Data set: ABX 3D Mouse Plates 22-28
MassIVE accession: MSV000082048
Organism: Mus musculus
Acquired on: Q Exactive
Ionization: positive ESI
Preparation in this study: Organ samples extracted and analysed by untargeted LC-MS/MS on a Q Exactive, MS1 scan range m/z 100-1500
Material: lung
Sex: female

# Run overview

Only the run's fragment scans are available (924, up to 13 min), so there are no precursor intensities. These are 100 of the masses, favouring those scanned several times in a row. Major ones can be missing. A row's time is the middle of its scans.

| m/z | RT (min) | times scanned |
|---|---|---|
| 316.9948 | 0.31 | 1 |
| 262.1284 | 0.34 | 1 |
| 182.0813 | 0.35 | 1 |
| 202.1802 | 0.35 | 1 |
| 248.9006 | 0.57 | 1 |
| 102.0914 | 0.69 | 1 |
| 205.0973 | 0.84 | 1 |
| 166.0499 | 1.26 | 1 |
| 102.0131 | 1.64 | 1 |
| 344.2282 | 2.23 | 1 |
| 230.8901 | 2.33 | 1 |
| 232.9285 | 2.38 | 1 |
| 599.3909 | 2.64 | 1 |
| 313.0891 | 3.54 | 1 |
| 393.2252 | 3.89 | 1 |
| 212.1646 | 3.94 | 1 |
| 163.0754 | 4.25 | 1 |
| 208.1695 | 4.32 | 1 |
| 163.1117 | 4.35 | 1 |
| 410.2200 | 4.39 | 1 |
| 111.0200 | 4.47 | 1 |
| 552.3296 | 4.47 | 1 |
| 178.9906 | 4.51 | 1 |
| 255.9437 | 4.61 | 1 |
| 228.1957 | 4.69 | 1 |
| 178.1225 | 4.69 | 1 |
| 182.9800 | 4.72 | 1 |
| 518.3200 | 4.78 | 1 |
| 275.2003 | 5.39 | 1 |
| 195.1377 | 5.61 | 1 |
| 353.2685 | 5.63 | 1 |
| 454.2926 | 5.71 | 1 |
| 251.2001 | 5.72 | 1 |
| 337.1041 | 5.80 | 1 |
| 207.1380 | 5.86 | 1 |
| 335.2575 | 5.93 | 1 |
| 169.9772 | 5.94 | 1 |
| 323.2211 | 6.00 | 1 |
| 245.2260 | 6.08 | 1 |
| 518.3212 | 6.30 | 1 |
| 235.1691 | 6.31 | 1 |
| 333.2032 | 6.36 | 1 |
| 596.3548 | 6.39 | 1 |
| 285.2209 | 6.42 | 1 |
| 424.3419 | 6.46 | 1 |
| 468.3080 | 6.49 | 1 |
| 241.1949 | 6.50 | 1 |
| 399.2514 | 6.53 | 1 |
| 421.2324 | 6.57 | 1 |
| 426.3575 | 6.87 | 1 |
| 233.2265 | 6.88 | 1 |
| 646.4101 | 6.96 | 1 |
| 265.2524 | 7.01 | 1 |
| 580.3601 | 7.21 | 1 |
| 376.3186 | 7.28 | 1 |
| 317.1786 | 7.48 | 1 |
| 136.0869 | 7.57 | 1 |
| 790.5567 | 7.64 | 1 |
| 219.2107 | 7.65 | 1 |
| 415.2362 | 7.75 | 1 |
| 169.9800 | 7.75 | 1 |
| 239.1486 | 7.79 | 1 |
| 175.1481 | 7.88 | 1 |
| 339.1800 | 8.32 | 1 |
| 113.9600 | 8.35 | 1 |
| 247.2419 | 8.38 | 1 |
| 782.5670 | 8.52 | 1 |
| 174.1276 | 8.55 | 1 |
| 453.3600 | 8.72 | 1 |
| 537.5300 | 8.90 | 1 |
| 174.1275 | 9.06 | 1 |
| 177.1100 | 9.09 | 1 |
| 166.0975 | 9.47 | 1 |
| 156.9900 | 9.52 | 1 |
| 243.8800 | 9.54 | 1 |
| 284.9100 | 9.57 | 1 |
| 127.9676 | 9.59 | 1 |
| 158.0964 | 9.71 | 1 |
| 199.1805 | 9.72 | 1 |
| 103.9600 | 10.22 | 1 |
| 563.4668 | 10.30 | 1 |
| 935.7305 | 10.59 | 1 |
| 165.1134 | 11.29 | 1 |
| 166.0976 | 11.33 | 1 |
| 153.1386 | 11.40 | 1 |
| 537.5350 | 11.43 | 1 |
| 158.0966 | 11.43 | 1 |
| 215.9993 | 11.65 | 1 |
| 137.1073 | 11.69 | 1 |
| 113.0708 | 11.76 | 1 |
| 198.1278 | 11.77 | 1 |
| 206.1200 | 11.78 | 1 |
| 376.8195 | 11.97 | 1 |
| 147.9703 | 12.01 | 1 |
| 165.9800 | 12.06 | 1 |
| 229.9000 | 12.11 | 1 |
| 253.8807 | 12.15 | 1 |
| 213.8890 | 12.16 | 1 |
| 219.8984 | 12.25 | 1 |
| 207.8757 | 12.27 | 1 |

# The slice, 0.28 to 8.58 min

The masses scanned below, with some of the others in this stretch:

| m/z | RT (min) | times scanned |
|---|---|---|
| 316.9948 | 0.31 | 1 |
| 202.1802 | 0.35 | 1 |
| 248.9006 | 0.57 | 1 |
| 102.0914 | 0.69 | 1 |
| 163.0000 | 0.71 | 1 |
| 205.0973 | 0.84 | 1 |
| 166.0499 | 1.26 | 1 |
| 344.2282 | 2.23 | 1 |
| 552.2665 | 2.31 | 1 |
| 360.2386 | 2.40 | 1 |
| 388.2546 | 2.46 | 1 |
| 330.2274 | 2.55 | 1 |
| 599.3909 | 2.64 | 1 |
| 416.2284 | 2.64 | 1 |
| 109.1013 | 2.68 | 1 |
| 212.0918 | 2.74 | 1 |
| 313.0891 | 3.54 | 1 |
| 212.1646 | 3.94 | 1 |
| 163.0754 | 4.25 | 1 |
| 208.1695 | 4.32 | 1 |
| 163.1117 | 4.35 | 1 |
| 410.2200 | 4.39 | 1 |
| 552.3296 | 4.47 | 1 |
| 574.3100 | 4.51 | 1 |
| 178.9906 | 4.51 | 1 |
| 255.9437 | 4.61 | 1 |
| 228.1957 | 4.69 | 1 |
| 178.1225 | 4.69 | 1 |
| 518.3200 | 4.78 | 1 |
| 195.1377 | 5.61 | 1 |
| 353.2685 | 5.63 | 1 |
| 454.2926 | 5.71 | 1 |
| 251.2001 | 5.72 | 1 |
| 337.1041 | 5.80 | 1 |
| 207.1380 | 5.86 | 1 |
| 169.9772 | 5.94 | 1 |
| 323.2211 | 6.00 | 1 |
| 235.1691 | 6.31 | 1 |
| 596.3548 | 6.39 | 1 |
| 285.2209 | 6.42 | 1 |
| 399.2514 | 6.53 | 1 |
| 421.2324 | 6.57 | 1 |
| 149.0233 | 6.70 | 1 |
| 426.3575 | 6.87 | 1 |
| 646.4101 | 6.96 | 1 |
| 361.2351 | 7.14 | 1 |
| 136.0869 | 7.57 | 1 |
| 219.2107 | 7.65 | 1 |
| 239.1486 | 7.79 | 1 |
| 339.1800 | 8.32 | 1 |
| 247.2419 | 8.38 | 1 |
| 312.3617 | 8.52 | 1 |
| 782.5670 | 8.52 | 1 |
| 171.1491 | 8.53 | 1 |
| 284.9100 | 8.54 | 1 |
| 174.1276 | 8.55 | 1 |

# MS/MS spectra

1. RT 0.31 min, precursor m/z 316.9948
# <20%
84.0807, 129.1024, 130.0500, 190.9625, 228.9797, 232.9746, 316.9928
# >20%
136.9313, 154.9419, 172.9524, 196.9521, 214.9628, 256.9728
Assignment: Likely inorganic or metal-containing ion. Estimated probability 0.80.

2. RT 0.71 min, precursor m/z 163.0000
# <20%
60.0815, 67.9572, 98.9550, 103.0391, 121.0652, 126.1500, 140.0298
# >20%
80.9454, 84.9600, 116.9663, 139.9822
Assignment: Likely inorganic or metal-containing ion. Estimated probability 0.80.

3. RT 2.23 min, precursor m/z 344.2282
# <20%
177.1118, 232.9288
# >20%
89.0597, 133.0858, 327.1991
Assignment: [M+NH4]+ of C14H30O8: heptaethylene glycol, OCCOCCOCCOCCOCCOCCOCCO. Estimated probability 0.95. Class: Organooxygen compounds.
Possible structures for C14H30O8 [M+NH4]+ (probability):
  heptaethylene glycol, OCCOCCOCCOCCOCCOCCOCCO: 0.95
  not listed: 0.05
Fragment ions:
  89.0597 C4H9O2+ (*CCOCCO)
  133.0858 C6H13O3+ (*CCOCCOCCO)
  177.1118 C8H17O4+ (*CCOCCOCCOCCO)

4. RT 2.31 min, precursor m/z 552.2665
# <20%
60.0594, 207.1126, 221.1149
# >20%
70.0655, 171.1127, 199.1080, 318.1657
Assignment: Likely formula C25H37N5O9 ([M+H]+, ion C25H38N5O9+). Estimated probability 0.98. Class: Polypeptides.
Possible structures for C25H37N5O9 [M+H]+ (probability):
  CC(O)C(NC(=O)C(NC(=O)C1CCCN1C(=O)C(Cc1ccccc1)NC(=O)C(N)CO)C(C)O)C(=O)O (in silico): 0.20
  not listed: 0.80
Fragment ions:
  70.0655 C4H8N+
  171.1127 C8H15N2O2+
  199.1080 C9H15N2O3+
  207.1126 C11H15N2O2+
  318.1657 C13H24N3O6+

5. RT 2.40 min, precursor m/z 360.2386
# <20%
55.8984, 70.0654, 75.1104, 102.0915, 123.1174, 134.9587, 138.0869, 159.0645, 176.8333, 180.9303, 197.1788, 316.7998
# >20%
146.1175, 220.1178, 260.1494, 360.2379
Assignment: Likely formula C18H33NO6 ([M+H]+, ion C18H34NO6+). Estimated probability 0.93. Class: Fatty Acyls.
Possible structures for C18H33NO6 [M+H]+ (probability):
  COC(=O)CCC(=O)OCCOCCN1C(C)(C)CC(O)CC1(C)C (in silico): 0.13
  COC(=O)CCC(=O)OC1CC(C)(C)N(OCC(C)(C)O)C(C)(C)C1: 0.07
  not listed: 0.80
Fragment ions:
  70.0654 C4H8N+
  102.0915 C5H12NO+
  123.1174 C9H15+
  146.1175 C7H16NO2+
  159.0645 C7H11O4+
  220.1178 C9H18NO5+ (C9H16O lost)
  260.1494 C12H22NO5+ (C6H12O lost)
  360.2379 C18H34NO6+ (precursor)

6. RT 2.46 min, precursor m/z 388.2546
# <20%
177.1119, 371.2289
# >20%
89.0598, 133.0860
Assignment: [M+NH4]+ of C16H34O9: Octaethylene glycol, OCCOCCOCCOCCOCCOCCOCCOCCO. Estimated probability 0.90. Class: Organooxygen compounds.
Possible structures for C16H34O9 [M+NH4]+ (probability):
  Octaethylene glycol, OCCOCCOCCOCCOCCOCCOCCOCCO: 0.90
  not listed: 0.10
Fragment ions:
  89.0598 C4H9O2+ (*CCOCCO)
  133.0860 C6H13O3+ (*CCOCCOCCO)
  177.1119 C8H17O4+ (*CCOCCOCCOCCO)
  371.2289 C16H35O9+ (NH3 lost)

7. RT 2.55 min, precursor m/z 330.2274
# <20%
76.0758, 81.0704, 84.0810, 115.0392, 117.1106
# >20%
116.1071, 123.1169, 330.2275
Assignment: Likely formula C17H31NO5 ([M+H]+, ion C17H32NO5+). Estimated probability 0.97.
Possible structures for C17H31NO5 [M+H]+ (probability):
  COCCN1C(C)(C)CC(OC(=O)CCCC(=O)O)CC1(C)C (in silico): 0.09
  COCCN1C(C)(C)CC(OC(=O)CCC(=O)OC)CC1(C)C (in silico): 0.06
  not listed: 0.85
Fragment ions:
  76.0758 C3H10NO+
  81.0704 C6H9+
  84.0810 C5H10N+
  115.0392 C5H7O3+
  116.1071 C6H14NO+
  123.1169 C9H15+
  330.2275 C17H32NO5+ (precursor)

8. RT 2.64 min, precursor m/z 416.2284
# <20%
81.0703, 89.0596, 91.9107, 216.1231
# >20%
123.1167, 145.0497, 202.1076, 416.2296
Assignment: Likely formula C20H33NO8 ([M+H]+, ion C20H34NO8+). Estimated probability 0.93.
Possible structures for C20H33NO8 [M+H]+ (probability):
  COC(=O)CCC(=O)OC1CC(C)(C)N(CCOC(=O)CCC(=O)O)C(C)(C)C1 (in silico): 0.21
  not listed: 0.79
Fragment ions:
  81.0703 C6H9+
  89.0596 C4H9O2+
  123.1167 C9H15+
  145.0497 C6H9O4+
  202.1076 C9H16NO4+
  216.1231 C10H18NO4+
  416.2296 C20H34NO8+ (precursor)

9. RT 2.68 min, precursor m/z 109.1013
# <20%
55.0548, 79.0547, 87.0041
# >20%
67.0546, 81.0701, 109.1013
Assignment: Composition C8H13+; not identified further. Estimated probability 1.00.
Fragment ions:
  55.0548 C4H7+ (C4H6 lost)
  67.0546 C5H7+ (C3H6 lost)
  79.0547 C6H7+ (C2H6 lost)
  81.0701 C6H9+ (C2H4 lost)
  109.1013 C8H13+ (precursor)

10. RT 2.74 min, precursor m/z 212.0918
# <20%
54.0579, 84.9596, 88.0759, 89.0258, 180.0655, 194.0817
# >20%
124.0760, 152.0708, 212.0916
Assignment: Composition C10H14NO4+; not identified further. Estimated probability 1.00.
Fragment ions:
  88.0759 C4H10NO+ (C6H4O3 lost)
  124.0760 C7H10NO+ (C3H4O3 lost)
  152.0708 C8H10NO2+ (C2H4O2 lost)
  180.0655 C9H10NO3+ (CH4O lost)
  194.0817 C10H12NO3+ (H2O lost)
  212.0916 C10H14NO4+ (precursor)

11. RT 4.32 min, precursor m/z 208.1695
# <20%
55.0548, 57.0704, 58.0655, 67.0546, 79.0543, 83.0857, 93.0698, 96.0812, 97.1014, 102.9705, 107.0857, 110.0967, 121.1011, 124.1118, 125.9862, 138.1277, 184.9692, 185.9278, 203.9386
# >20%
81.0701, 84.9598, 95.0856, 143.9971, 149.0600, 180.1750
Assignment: Ion formula probably C13H22NO+. Estimated probability 0.58.
Possible structures for C13H23NO2 [M+H-H2O]+ (probability):
  12-cyanododecanoic acid, N#CCCCCCCCCCCCC(=O)O: 0.12
  not listed: 0.88
Fragment ions:
  55.0548 C4H7+ (C9H15NO lost)
  57.0704 C4H9+ (C9H13NO lost)
  58.0655 C3H8N+ (C10H14O lost)
  67.0546 C5H7+ (C8H15NO lost)
  79.0543 C6H7+ (C7H15NO lost)
  81.0701 C6H9+ (C7H13NO lost)
  83.0857 C6H11+ (C7H11NO lost)
  93.0698 C7H9+ (C6H13NO lost)
  95.0856 C7H11+ (C6H11NO lost)
  96.0812 C6H10N+ (C7H12O lost)
  97.1014 C7H13+ (C6H9NO lost)
  107.0857 C8H11+ (C5H11NO lost)
  110.0967 C7H12N+ (C6H10O lost)
  121.1011 C9H13+ (C4H9NO lost)
  124.1118 C8H14N+ (C5H8O lost)
  138.1277 C9H16N+ (C4H6O lost)
  180.1750 C12H22N+ (CO lost)

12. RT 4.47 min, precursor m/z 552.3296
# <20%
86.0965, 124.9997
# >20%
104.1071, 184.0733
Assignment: Tentatively the lipid LPC 18:2;O2 (C26H50NO9P, [M+H]+). Estimated probability 0.91.
Fragment ions:
  86.0965 C5H12N+
  104.1071 C5H14NO+
  124.9997 C2H6O4P+
  184.0733 C5H15NO4P+

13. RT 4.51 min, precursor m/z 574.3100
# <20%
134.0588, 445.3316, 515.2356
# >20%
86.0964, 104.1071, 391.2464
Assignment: Comes out with scan 12, and together they fit one molecule, C26H50NO9P, as [M+H]+ there and [M+Na]+ here. Tentatively the lipid LPC 18:2;O2 (C26H50NO9P, [M+Na]+). Estimated probability 0.79.
Fragment ions:
  86.0964 C5H12N+
  104.1071 C5H14NO+
  391.2464 C21H36NaO5+ (C5H14NO4P lost)

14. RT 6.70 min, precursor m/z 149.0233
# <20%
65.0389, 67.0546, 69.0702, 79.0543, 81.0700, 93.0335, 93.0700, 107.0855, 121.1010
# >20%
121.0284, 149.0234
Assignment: Composition C8H5O3+; not identified further.

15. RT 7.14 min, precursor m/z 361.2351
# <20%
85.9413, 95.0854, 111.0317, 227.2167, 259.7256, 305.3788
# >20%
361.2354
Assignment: Ion formula probably C20H34NaO4+. Another ion of the same compound would help confirm this.

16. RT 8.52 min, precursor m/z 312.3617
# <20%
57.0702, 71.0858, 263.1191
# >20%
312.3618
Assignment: Ion formula probably C21H46N+. Estimated probability 0.62.
Fragment ions:
  57.0702 C4H9+
  71.0858 C5H11+
  312.3618 C21H46N+ (precursor)

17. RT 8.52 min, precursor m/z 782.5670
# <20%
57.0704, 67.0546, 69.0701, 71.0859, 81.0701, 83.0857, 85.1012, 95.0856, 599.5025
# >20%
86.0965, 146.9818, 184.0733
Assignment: Likely formula C42H82NO8P ([M+Na]+, ion C42H82NNaO8P+). Estimated probability 0.74. Class: Glycerophospholipids.
Fragment ions:
  57.0704 C4H9+
  67.0546 C5H7+
  69.0701 C5H9+
  71.0859 C5H11+
  81.0701 C6H9+
  83.0857 C6H11+
  85.1012 C6H13+
  86.0965 C5H12N+
  95.0856 C7H11+
  146.9818 C2H5NaO4P+

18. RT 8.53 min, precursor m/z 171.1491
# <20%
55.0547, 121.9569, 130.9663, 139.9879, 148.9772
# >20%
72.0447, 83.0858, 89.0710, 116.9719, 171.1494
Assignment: [M+H]+ of C9H18N2O; best candidate, uncertain: 3-Cyclohexyl-1,1-dimethylurea, CN(C)C(=O)NC1CCCCC1. Estimated probability 0.58.
Possible structures for C9H18N2O [M+H]+ (probability):
  3-Cyclohexyl-1,1-dimethylurea, CN(C)C(=O)NC1CCCCC1: 0.58
  not listed: 0.42
Fragment ions:
  55.0547 C4H7+ (C5H12N2O lost)
  72.0447 C3H6NO+ (C6H13N lost)
  83.0858 C6H11+ (C3H8N2O lost)
  89.0710 C3H9N2O+ (C6H10 lost)
  171.1494 C9H19N2O+ (precursor)

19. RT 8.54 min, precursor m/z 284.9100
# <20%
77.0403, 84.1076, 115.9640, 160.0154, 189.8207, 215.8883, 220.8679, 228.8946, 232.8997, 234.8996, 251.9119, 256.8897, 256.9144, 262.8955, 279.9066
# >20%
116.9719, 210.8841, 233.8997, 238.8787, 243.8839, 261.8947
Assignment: Likely inorganic or metal-containing ion. Estimated probability 0.80.

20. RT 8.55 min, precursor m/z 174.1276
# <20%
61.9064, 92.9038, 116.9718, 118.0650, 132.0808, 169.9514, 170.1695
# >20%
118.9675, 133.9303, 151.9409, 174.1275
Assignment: Composition C12H16N+; not identified further. This scan alone may not settle the call.

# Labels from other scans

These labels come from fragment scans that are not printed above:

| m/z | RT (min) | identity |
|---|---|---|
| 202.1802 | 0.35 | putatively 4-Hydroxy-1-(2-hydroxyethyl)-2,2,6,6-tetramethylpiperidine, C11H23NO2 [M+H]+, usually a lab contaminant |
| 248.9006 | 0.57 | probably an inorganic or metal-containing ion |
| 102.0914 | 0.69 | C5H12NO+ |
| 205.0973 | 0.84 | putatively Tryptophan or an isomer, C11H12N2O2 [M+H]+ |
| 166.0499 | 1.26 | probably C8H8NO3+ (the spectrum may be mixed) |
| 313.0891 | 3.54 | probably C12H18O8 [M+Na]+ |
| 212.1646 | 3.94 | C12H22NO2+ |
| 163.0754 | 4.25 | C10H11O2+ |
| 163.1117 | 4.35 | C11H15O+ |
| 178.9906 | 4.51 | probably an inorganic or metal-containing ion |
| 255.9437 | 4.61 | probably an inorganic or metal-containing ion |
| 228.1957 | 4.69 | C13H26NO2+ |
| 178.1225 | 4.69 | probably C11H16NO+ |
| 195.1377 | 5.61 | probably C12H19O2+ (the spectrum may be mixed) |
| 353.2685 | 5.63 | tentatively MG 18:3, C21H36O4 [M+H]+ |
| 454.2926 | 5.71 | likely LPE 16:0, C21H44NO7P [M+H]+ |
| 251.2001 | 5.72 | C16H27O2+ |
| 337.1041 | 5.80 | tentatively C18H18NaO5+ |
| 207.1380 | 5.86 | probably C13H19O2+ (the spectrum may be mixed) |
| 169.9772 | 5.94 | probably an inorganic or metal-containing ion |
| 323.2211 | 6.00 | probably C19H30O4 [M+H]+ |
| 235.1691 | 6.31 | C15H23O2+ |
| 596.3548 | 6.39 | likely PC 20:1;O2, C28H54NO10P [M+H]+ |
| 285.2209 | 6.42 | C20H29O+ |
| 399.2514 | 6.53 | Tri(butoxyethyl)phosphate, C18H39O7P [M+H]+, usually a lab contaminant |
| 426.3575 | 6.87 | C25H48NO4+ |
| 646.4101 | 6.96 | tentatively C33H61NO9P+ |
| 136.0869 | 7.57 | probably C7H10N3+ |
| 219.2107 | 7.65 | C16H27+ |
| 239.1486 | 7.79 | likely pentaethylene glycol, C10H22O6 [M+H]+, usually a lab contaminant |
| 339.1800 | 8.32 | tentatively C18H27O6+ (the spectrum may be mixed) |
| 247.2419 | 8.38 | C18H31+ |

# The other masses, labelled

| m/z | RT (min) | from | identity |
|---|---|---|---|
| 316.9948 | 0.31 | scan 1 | probably an inorganic or metal-containing ion |
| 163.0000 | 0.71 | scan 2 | probably an inorganic or metal-containing ion |
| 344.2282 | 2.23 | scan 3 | heptaethylene glycol, C14H30O8 [M+NH4]+, usually a lab contaminant |
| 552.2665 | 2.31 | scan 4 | probably C25H37N5O9 [M+H]+ |
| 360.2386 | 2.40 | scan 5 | probably C18H33NO6 [M+H]+ |
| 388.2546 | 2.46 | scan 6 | Octaethylene glycol, C16H34O9 [M+NH4]+, usually a lab contaminant |
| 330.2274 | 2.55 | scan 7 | probably C17H31NO5 [M+H]+ |
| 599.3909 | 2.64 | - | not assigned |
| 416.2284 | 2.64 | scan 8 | probably C20H33NO8 [M+H]+ |
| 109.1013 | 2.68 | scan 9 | C8H13+ |
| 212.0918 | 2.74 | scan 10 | C10H14NO4+ |
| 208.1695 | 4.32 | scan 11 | tentatively C13H22NO+ |
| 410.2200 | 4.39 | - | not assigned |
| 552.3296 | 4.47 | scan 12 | tentatively LPC 18:2;O2, C26H50NO9P [M+H]+ |
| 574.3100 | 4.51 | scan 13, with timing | probably [M+Na]+ of the molecule that gives 552.3296 (tentatively LPC 18:2;O2) |
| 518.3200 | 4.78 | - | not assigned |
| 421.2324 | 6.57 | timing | probably [M+Na]+ of the molecule that gives 399.2514 (Tri(butoxyethyl)phosphate), usually a lab contaminant |
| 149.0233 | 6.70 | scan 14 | probably C8H5O3+ |
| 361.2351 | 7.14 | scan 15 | tentatively C20H34NaO4+ |
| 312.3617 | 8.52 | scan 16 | tentatively C21H46N+ |
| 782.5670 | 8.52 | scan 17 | probably C42H82NO8P [M+Na]+ |
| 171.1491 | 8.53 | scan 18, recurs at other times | tentatively 3-Cyclohexyl-1,1-dimethylurea, C9H18N2O [M+H]+ (perhaps background, or a peak's tail) |
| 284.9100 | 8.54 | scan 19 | probably an inorganic or metal-containing ion |
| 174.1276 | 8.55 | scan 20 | probably C12H16N+ |

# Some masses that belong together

- At 4.47 min, 2 masses probably come from one molecule, tentatively LPC 18:2;O2 (C26H50NO9P): 552.3296 [M+H]+ and 574.3100 [M+Na]+.
- At 6.53 min, 2 masses probably come from one molecule, Tri(butoxyethyl)phosphate (C18H39O7P), usually a lab contaminant: 399.2514 [M+H]+ and 421.2324 [M+Na]+.